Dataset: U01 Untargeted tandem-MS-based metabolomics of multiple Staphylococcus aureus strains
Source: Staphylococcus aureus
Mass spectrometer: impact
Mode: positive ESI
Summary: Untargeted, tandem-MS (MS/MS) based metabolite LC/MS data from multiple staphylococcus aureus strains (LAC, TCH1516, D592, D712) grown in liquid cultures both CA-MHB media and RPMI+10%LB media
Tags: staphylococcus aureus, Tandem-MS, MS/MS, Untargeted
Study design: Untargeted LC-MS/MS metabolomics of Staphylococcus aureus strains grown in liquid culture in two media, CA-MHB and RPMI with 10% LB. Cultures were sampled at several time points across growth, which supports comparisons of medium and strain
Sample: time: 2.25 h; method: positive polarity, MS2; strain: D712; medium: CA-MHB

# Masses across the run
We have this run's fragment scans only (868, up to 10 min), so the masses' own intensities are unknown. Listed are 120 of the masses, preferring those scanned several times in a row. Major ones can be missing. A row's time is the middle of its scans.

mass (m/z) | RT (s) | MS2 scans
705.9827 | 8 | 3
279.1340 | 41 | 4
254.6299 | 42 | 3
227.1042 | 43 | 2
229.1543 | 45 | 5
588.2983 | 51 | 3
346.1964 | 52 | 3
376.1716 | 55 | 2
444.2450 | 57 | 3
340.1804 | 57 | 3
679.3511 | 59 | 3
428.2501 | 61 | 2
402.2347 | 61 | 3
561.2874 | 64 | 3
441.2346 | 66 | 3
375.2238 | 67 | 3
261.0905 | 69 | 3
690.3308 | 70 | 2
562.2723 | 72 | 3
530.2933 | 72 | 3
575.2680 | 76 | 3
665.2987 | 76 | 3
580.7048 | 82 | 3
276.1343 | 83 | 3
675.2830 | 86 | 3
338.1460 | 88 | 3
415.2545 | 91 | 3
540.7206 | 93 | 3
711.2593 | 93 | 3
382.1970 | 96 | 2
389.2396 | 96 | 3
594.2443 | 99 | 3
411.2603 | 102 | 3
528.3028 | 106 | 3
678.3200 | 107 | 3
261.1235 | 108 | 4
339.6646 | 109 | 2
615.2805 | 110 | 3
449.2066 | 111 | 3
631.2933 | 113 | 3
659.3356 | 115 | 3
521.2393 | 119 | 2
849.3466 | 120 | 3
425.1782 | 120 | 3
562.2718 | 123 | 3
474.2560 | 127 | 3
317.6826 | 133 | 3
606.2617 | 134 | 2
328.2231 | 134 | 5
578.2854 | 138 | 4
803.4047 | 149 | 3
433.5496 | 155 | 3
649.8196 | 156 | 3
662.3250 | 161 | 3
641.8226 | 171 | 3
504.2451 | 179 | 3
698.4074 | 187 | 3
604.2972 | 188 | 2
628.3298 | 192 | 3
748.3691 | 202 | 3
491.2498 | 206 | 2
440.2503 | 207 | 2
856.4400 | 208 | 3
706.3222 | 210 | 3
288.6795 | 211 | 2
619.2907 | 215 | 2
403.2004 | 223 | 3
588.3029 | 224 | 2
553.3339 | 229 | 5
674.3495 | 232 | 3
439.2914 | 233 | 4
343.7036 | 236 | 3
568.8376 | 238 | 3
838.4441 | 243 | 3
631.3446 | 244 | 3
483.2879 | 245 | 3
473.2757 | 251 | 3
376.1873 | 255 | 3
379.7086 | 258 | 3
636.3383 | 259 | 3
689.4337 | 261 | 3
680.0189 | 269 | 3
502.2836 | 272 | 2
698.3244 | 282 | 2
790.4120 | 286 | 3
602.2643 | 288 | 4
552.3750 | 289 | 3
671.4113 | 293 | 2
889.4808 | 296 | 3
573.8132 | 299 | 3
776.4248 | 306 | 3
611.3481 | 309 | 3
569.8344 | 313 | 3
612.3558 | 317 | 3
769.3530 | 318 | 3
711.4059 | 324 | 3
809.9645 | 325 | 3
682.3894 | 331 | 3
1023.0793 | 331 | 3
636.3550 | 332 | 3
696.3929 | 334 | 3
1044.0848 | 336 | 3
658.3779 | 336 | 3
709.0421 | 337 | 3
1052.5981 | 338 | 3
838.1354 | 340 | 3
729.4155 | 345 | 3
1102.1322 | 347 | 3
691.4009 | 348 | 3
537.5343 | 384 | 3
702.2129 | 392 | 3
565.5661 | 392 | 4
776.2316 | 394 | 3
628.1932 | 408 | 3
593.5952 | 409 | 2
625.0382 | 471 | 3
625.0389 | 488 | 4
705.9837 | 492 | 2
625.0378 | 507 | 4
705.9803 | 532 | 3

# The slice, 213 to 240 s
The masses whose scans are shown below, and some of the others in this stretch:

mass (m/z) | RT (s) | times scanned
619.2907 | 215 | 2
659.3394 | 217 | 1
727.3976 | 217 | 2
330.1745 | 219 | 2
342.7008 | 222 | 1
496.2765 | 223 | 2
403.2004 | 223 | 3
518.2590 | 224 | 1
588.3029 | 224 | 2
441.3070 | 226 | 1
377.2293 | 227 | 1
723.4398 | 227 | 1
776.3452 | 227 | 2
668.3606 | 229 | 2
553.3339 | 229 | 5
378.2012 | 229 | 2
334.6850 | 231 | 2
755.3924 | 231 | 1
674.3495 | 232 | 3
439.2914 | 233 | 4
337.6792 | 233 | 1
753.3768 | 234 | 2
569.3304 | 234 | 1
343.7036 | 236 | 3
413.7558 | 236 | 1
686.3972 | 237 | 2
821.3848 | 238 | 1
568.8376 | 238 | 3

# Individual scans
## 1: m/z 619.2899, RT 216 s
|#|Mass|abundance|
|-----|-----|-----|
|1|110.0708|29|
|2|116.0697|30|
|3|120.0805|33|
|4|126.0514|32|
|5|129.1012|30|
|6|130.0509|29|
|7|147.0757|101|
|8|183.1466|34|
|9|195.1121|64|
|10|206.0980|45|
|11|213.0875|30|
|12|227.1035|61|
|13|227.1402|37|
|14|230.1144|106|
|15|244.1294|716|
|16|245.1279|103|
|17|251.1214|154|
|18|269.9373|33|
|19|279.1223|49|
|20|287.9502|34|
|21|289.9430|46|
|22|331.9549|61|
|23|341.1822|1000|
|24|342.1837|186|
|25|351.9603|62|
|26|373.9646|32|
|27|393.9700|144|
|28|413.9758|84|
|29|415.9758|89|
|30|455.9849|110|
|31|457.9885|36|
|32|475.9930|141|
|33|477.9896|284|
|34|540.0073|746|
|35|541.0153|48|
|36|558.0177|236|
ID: Likely formula C29H42N6O7S ([M+H]+, ion C29H43N6O7S+). Likely class: Polypeptides.
Peak formulas, by exact mass: 245.1279 = C14H17N2O2+; 206.0980 = C12H16NS+; 195.1121 = C10H15N2O2+; 147.0757 = C5H11N2O3+
Structure candidates for C29H42N6O7S [M+H]+, most likely first: CSCCC(N)C(=O)NC(Cc1ccccc1)C(=O)N1CCCC1C(=O)N1CCCC1C(=O)NC(CCC(N)=O)C(=O)O (in silico) (0.19); something else (0.81)

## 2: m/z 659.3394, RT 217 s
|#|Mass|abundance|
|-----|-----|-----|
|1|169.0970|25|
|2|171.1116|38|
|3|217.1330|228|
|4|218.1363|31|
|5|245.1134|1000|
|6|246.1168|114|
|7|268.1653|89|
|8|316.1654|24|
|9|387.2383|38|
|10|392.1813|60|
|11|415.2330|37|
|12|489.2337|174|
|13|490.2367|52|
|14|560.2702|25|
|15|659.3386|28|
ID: [M+H]+ of C32H46N6O9; probably CC(NC(=O)C(N)C(C)C)C(=O)N1CCCC1C(=O)NC(Cc1ccccc1)C(=O)N1CCCC1C(=O)NC(CCC(=O)O)C(=O)O or a near isomer. Likely class: Carboxylic acids and derivatives.
Peak formulas, by exact mass: 659.3386 = precursor; 268.1653 = C13H22N3O3+; 217.1330 = C13H17N2O+

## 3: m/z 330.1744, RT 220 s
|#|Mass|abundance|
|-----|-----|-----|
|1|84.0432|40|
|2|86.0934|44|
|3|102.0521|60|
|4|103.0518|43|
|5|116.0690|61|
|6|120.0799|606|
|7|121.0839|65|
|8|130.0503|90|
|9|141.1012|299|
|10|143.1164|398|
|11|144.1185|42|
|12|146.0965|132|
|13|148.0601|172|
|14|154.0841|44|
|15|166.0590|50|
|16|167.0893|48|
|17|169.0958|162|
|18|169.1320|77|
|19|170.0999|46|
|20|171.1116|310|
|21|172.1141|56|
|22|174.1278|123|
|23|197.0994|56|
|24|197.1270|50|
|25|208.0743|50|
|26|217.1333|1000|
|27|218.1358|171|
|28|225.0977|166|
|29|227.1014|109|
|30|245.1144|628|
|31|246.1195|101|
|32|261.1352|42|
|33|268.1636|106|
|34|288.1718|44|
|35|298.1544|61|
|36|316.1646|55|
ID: By mass alone: 174.1278 C12H16N+, 146.0965 C10H12N+, 116.0690 C5H10NO2+. Formula: undetermined. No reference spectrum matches.

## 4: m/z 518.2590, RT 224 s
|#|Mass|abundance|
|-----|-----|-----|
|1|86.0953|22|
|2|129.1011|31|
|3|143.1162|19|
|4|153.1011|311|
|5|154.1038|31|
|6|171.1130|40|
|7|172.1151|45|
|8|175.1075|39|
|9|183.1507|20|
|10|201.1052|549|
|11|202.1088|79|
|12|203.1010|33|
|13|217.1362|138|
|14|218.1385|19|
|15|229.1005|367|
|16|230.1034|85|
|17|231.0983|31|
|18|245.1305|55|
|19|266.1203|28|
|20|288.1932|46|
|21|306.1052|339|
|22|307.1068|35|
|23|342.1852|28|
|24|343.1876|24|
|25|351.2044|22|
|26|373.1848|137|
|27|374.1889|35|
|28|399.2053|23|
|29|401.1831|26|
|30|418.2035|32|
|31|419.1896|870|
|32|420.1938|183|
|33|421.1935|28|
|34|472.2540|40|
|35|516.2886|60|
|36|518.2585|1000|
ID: Likely formula C23H37N5O7 ([M+Na]+, ion C23H37N5NaO7+). A better scan would help confirm this.
Peak formulas, by exact mass: 518.2585 = precursor; 472.2540 = C22H35N5NaO5+; 153.1011 = C8H13N2O+

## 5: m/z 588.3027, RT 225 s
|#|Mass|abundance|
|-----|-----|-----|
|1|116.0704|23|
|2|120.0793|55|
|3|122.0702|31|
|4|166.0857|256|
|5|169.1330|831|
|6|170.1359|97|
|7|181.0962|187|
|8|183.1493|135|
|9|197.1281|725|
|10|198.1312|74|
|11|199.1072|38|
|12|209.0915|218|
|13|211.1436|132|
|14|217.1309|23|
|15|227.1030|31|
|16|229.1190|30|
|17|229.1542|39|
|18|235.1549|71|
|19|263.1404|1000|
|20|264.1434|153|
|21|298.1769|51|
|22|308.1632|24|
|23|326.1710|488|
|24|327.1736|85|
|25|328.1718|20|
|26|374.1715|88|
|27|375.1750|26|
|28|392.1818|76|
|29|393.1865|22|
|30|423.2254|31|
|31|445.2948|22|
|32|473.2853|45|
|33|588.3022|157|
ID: [M+H]+ of C29H41N5O8; probably CC(C)C(NC(=O)C1CCCN1)C(=O)NC(CCC(=O)O)C(=O)N1CCCC1C(=O)NC(Cc1ccccc1)C(=O)O or a near isomer. Likely class: Polypeptides.
Peak formulas, by exact mass: 588.3022 = precursor; 374.1715 = C19H24N3O5+; 211.1436 = C11H19N2O2+; 209.0915 = C10H13N2O3+; 197.1281 = C10H17N2O2+; 183.1493 = C10H19N2O+; 181.0962 = C9H13N2O2+; 169.1330 = C9H17N2O+; 166.0857 = C9H12NO2+; 120.0793 = C8H10N+

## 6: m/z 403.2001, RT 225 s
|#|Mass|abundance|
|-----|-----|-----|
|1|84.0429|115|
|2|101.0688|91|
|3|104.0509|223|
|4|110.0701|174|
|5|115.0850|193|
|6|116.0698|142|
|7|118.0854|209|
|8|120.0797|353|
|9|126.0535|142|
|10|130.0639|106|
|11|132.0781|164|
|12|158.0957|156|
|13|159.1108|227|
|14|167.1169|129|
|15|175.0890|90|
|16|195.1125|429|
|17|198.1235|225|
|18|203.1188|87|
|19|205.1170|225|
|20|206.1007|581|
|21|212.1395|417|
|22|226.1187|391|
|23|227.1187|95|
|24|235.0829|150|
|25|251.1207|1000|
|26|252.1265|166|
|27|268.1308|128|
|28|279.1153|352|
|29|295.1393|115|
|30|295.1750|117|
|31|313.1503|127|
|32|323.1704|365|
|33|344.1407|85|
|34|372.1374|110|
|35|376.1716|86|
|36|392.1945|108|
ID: By mass alone: 158.0957 C11H12N+, 118.0854 C5H12NO2+, 116.0698 C5H10NO2+, 115.0850 C5H11N2O+. Formula: undetermined. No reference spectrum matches.

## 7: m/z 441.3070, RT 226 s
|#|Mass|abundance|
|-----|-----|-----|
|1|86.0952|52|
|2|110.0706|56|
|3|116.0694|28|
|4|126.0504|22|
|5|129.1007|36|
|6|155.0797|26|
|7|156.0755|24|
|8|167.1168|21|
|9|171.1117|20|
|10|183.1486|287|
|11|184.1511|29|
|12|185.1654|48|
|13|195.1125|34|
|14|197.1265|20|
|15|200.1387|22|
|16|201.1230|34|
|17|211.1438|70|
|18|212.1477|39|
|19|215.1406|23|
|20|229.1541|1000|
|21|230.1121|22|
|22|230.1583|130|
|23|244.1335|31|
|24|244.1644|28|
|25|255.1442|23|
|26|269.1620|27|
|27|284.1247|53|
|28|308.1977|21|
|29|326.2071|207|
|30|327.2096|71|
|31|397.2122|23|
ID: Likely formula C22H40N4O5 ([M+H]+, ion C22H41N4O5+).
Peak formulas, by exact mass: 326.2071 = C16H28N3O4+; 284.1247 = C12H18N3O5+; 229.1541 = C11H21N2O3+; 211.1438 = C11H19N2O2+; 185.1654 = C10H21N2O+; 183.1486 = C10H19N2O+; 110.0706 = C5H8N3+; 86.0952 = C5H12N+

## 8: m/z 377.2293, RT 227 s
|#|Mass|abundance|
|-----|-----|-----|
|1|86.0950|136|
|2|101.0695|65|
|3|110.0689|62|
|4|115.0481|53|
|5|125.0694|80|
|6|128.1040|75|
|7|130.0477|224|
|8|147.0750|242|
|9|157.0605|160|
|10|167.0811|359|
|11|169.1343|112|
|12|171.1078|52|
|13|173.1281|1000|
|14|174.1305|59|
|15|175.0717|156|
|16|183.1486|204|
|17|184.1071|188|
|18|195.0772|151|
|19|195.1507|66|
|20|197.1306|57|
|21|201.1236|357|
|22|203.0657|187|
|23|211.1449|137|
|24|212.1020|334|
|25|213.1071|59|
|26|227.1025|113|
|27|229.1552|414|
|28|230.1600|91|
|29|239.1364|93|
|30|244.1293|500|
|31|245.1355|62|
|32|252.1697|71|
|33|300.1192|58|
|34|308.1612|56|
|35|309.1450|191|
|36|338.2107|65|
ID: By mass alone: 147.0750 C5H11N2O3+, 101.0695 C4H9N2O+, 86.0950 C5H12N+. Formula: undetermined. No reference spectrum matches.

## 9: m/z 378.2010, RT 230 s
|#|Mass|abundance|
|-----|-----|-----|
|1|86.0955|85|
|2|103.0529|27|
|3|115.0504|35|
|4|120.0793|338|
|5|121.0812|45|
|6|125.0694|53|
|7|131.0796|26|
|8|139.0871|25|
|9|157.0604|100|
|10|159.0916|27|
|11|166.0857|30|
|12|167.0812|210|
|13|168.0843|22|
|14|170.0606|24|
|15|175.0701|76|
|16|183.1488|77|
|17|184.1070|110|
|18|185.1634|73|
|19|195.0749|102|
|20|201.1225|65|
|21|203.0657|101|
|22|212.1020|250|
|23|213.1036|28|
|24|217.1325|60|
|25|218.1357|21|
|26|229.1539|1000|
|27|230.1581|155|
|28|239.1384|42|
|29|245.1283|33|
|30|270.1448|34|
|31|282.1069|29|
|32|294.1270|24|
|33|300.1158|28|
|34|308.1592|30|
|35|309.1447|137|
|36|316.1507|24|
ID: Likely magnesium adduct ion: MgC18H30N2O5+.

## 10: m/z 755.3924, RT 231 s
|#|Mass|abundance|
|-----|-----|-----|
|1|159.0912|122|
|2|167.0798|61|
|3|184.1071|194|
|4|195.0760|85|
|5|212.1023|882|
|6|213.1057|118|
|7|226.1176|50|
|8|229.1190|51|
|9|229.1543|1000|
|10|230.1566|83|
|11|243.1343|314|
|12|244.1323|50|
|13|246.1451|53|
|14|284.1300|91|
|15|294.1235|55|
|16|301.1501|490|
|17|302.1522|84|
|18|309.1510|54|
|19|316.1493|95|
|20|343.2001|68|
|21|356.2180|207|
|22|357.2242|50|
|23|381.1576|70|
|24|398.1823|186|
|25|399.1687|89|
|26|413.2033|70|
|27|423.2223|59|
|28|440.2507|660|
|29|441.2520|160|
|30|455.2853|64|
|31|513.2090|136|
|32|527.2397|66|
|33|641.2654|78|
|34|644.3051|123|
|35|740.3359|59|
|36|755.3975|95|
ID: Likely formula C33H54N8O12 ([M+H]+, ion C33H55N8O12+).
Peak formulas, by exact mass: 755.3975 = precursor; 644.3051 = C30H42N7O9+; 294.1235 = C17H16N3O2+; 244.1323 = C15H18NO2+; 229.1543 = C11H21N2O3+; 226.1176 = C10H16N3O3+; 212.1023 = C9H14N3O3+; 195.0760 = C9H11N2O3+; 184.1071 = C8H14N3O2+; 167.0798 = C8H11N2O2+; 159.0912 = C10H11N2+

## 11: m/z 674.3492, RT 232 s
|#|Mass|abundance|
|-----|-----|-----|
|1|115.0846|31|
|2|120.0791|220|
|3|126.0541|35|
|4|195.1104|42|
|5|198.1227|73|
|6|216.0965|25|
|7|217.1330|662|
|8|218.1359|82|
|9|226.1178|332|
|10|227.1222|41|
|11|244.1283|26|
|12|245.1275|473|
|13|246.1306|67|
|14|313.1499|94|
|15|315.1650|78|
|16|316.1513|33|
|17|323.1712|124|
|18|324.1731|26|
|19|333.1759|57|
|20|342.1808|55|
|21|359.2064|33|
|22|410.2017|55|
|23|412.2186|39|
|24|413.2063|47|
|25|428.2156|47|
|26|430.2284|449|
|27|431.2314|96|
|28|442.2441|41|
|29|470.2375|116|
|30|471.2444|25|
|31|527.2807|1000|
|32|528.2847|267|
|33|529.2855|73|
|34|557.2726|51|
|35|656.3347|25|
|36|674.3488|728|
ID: [M+H]+ of C32H47N7O9; probably CC(C)C(NC(=O)C(CO)NC(=O)C(CCC(N)=O)NC(=O)C1CCCN1C(=O)C1CCCN1C(=O)C(N)Cc1ccccc1)C(=O)O or a near isomer. Likely class: Polypeptides.
Peak formulas, by exact mass: 674.3488 = precursor; 413.2063 = C23H29N2O5+; 410.2017 = C18H28N5O6+; 333.1759 = C13H25N4O6+; 245.1275 = C14H17N2O2+; 226.1178 = C10H16N3O3+; 217.1330 = C13H17N2O+; 198.1227 = C9H16N3O2+; 120.0791 = C8H10N+

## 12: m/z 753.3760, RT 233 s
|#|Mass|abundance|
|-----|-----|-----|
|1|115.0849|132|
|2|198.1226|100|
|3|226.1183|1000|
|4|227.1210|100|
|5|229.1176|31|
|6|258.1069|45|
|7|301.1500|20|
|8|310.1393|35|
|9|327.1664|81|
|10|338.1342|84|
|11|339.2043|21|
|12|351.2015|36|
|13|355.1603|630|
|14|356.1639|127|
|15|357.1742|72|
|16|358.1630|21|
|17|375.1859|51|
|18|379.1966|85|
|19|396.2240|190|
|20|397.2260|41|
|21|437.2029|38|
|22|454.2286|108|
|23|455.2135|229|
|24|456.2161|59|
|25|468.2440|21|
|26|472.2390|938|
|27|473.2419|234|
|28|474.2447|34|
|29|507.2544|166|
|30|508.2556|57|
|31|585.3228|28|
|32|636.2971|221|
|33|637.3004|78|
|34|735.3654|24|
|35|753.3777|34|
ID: Likely formula C33H52N8O12 ([M+H]+, ion C33H53N8O12+).
Peak formulas, by exact mass: 753.3777 = precursor; 226.1183 = C10H16N3O3+; 198.1226 = C9H16N3O2+

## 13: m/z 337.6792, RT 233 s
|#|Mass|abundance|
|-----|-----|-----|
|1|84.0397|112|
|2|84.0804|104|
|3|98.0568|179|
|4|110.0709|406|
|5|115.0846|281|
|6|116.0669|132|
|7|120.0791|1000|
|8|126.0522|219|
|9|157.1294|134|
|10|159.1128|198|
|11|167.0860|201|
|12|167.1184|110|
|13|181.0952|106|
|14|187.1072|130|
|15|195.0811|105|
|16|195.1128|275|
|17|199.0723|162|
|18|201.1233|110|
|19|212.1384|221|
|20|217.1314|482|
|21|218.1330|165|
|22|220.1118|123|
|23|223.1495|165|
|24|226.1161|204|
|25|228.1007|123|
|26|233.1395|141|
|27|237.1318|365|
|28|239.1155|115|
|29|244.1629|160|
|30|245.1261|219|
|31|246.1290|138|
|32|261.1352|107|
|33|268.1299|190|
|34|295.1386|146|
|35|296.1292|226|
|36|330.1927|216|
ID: By mass alone: 84.0804 C5H10N+. Formula: undetermined. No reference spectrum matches.

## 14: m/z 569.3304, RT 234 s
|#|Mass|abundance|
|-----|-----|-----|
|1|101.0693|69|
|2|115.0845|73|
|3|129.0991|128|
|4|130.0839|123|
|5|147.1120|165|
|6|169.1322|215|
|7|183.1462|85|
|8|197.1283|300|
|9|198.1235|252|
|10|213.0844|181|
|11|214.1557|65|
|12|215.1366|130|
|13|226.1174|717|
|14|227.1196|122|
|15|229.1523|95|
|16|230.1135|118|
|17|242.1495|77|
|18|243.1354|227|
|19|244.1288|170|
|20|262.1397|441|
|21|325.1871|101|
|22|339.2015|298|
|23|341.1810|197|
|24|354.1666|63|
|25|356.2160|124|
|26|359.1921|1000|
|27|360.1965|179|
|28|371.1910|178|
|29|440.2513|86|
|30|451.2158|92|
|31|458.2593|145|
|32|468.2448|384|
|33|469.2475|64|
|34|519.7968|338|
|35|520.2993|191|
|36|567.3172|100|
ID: By mass alone: 101.0693 C4H9N2O+. Formula: undetermined. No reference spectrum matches.

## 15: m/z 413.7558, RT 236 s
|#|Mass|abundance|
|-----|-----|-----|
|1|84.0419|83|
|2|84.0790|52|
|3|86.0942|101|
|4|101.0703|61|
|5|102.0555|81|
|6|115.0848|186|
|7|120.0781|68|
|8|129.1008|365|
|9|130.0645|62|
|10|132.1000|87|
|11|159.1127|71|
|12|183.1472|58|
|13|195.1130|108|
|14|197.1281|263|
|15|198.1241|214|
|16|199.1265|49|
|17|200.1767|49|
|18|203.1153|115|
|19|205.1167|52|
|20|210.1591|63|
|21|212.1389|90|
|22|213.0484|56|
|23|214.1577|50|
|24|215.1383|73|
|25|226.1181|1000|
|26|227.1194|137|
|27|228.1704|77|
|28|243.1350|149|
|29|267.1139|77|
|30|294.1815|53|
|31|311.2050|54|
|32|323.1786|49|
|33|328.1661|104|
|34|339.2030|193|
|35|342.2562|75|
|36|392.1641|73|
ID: By mass alone: 130.0645 C9H8N+, 115.0848 C5H11N2O+, 102.0555 C4H8NO2+, 101.0703 C4H9N2O+. Formula: undetermined. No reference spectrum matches.

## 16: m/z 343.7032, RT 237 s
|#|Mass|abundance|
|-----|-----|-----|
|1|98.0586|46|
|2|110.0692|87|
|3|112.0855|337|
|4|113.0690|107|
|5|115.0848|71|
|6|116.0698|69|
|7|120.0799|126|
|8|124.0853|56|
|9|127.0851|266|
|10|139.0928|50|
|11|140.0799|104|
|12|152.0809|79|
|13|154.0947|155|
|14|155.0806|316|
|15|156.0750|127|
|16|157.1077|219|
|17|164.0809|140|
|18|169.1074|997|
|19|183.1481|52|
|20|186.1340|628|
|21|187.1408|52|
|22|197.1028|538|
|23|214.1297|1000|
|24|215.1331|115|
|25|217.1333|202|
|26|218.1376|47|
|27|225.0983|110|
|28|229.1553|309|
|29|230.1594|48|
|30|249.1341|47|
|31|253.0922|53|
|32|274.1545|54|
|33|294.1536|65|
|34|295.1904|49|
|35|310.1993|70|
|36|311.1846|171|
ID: By mass alone: 116.0698 C5H10NO2+, 115.0848 C5H11N2O+. Formula: undetermined. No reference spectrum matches.

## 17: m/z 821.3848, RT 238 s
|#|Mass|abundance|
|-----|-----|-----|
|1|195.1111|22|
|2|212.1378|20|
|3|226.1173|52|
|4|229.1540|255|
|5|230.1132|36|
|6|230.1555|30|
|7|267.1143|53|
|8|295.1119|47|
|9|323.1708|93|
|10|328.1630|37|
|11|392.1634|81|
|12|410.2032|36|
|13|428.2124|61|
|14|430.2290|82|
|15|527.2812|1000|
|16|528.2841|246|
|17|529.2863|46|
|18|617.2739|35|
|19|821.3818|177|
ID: Likely formula C37H56N8O11S ([M+H]+, ion C37H57N8O11S+).
Peak formulas, by exact mass: 821.3818 = precursor; 229.1540 = C11H21N2O3+; 226.1173 = C10H16N3O3+
Structure candidates for C37H56N8O11S [M+H]+, most likely first: CC(C)C(NC(=O)C(CO)NC(=O)C(CCC(N)=O)NC(=O)C1CCCN1C(=O)C1CCCN1C(=O)C(Cc1ccccc1)NC(=O)C(N)CCS(C)=O)C(=O)O (in silico) (0.14); something else (0.86)

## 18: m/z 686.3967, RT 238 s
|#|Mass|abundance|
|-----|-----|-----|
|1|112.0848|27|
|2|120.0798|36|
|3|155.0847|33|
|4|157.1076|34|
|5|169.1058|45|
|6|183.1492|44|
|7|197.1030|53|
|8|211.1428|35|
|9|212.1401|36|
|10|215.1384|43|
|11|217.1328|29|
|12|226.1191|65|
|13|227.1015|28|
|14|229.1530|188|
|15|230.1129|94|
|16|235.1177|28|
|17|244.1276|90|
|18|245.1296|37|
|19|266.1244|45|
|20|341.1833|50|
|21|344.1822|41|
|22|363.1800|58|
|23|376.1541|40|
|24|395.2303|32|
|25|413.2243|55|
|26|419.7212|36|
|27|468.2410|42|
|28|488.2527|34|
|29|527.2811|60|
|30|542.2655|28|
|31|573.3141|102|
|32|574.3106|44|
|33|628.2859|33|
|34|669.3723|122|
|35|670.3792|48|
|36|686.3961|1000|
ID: Likely formula C33H51N9O7 ([M+H]+, ion C33H52N9O7+).
Peak formulas, by exact mass: 686.3961 = precursor; 669.3723 = C33H49N8O7+; 542.2655 = C26H36N7O6+; 527.2811 = C28H39N4O6+; 488.2527 = C18H34N9O7+; 229.1530 = C11H21N2O3+; 217.1328 = C13H17N2O+; 215.1384 = C10H19N2O3+; 211.1428 = C11H19N2O2+; 197.1030 = C8H13N4O2+; 183.1492 = C10H19N2O+; 157.1076 = C6H13N4O+; 155.0847 = C12H11+; 120.0798 = C8H10N+
Structure candidates for C33H51N9O7 [M+H]+, most likely first: CCC(C)C(NC(=O)C1CCCN1C(=O)C(Cc1ccccc1)NC(=O)C1CCCN1C(=O)CNC(=O)C(N)CCCNC(=N)N)C(=O)O (0.46); something else (0.54)

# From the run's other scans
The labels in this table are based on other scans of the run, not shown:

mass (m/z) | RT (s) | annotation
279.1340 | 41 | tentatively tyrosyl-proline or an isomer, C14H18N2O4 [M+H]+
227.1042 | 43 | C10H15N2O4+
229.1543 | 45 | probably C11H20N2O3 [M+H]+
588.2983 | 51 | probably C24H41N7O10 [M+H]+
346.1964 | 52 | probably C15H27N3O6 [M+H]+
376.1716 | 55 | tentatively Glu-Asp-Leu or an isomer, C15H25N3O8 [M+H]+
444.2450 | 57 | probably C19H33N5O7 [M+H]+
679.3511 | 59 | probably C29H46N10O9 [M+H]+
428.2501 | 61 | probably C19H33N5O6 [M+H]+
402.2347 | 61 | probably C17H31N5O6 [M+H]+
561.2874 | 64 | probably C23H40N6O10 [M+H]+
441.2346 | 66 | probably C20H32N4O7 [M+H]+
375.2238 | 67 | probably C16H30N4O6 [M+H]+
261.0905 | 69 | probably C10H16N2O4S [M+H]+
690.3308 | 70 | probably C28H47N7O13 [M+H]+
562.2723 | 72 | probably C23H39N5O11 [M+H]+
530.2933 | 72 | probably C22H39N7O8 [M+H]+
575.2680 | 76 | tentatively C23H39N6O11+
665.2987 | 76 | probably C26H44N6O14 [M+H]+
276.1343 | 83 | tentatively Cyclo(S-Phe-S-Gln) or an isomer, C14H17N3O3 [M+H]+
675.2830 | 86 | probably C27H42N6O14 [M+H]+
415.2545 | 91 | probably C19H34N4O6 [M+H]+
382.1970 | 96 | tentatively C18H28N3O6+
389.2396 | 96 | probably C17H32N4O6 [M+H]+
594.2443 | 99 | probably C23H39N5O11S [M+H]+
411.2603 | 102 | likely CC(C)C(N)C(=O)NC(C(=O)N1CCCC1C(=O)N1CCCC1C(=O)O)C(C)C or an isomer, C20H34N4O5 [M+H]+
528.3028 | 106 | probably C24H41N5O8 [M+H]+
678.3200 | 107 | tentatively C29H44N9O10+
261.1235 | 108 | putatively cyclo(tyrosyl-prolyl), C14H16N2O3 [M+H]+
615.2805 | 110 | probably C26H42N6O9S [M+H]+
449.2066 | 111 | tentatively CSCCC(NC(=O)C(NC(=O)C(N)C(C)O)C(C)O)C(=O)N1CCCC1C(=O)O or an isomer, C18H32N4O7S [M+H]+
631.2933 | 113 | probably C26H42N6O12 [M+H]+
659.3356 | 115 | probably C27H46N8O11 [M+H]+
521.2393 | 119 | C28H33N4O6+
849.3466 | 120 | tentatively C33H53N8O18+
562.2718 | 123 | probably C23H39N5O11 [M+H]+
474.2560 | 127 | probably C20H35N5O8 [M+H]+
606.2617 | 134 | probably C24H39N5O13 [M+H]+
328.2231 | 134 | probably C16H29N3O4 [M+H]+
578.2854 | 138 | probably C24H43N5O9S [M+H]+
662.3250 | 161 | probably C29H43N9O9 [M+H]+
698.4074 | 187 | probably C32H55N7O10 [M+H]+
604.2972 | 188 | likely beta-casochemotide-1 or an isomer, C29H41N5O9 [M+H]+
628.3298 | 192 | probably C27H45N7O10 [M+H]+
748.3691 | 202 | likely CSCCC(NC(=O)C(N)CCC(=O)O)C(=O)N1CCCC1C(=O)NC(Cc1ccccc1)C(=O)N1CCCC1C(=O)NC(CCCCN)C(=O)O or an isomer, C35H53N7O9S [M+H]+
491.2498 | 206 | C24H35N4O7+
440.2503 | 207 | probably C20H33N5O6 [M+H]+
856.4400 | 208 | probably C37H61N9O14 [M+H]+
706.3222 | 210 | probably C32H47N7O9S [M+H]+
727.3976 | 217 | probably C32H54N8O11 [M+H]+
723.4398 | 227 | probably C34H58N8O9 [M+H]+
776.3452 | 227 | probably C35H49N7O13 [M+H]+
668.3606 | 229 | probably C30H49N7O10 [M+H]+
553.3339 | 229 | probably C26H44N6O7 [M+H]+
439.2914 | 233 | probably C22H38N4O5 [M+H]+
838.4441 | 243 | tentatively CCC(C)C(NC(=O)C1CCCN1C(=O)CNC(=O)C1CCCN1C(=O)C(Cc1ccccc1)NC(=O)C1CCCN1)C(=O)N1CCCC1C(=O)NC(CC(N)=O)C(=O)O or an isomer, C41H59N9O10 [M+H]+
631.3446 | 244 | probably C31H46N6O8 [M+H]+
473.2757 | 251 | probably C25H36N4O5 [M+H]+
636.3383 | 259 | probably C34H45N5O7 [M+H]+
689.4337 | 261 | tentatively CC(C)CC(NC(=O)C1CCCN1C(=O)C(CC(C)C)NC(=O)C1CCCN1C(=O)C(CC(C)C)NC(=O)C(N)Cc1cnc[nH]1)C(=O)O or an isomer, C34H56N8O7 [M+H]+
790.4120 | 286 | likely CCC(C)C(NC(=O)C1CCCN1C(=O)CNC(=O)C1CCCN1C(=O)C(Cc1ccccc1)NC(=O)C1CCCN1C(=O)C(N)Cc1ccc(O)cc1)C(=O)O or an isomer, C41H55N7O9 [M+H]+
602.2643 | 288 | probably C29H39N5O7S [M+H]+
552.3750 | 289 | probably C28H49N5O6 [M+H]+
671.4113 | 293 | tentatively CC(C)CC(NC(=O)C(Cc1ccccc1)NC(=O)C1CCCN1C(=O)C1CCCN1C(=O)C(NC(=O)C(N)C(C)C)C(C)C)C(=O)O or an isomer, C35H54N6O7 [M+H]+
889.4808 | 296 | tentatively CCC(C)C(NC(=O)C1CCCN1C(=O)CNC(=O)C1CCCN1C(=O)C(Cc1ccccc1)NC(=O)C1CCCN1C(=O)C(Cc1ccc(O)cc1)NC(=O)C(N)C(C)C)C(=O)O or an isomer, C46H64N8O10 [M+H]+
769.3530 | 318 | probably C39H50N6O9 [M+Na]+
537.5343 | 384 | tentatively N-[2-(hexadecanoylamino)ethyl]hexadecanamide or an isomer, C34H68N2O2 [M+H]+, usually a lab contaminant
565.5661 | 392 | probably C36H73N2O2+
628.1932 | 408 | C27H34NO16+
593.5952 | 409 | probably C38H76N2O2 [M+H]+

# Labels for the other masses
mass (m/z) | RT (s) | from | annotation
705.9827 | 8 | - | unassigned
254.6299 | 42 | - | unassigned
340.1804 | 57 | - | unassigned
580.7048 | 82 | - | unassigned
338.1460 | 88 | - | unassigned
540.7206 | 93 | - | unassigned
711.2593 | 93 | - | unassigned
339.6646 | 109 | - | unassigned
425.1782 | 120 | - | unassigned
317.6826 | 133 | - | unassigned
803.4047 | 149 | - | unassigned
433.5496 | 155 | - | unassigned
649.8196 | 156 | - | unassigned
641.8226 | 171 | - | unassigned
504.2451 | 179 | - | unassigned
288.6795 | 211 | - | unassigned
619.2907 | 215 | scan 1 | probably C29H42N6O7S [M+H]+
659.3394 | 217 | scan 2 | likely CC(NC(=O)C(N)C(C)C)C(=O)N1CCCC1C(=O)NC(Cc1ccccc1)C(=O)N1CCCC1C(=O)NC(CCC(=O)O)C(=O)O or an isomer, C32H46N6O9 [M+H]+
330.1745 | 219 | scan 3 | unassigned
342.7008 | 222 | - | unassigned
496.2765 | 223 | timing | probably [M+H]+ of the molecule that gives 518.2590 (C23H37N5O7)
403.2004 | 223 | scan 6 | unassigned
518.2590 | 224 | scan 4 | probably C23H37N5O7 [M+Na]+
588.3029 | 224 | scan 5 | likely CC(C)C(NC(=O)C1CCCN1)C(=O)NC(CCC(=O)O)C(=O)N1CCCC1C(=O)NC(Cc1ccccc1)C(=O)O or an isomer, C29H41N5O8 [M+H]+
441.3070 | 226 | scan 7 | probably C22H40N4O5 [M+H]+
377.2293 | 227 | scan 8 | unassigned
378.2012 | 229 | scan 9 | probably a magnesium adduct ion
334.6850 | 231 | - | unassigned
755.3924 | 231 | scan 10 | probably C33H54N8O12 [M+H]+
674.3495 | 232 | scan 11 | likely CC(C)C(NC(=O)C(CO)NC(=O)C(CCC(N)=O)NC(=O)C1CCCN1C(=O)C1CCCN1C(=O)C(N)Cc1ccccc1)C(=O)O or an isomer, C32H47N7O9 [M+H]+
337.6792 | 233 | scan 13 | unassigned
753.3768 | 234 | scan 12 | probably C33H52N8O12 [M+H]+
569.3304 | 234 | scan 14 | unassigned
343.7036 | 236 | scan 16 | unassigned
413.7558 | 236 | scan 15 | unassigned
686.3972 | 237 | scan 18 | probably C33H51N9O7 [M+H]+
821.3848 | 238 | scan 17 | probably C37H56N8O11S [M+H]+
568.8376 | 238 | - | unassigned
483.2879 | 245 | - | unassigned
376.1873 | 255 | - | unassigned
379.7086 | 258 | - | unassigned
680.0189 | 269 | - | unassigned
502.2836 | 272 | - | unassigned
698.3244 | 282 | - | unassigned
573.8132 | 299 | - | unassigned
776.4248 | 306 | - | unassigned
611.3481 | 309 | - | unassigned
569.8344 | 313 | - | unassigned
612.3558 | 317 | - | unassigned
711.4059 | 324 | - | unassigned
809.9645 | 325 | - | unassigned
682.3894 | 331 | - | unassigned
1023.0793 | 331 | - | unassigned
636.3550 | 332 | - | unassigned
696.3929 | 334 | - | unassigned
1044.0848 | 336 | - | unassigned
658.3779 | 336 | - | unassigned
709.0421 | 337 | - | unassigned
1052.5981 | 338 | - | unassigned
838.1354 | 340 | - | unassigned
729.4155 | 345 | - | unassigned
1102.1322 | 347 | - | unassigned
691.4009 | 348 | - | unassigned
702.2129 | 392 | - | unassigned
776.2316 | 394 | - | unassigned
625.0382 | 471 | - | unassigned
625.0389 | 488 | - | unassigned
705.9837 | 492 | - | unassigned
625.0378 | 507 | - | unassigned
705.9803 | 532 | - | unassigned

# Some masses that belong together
- At 224 s, 2 masses probably come from one molecule, C23H37N5O7: 518.2590 [M+Na]+ and 496.2765 [M+H]+.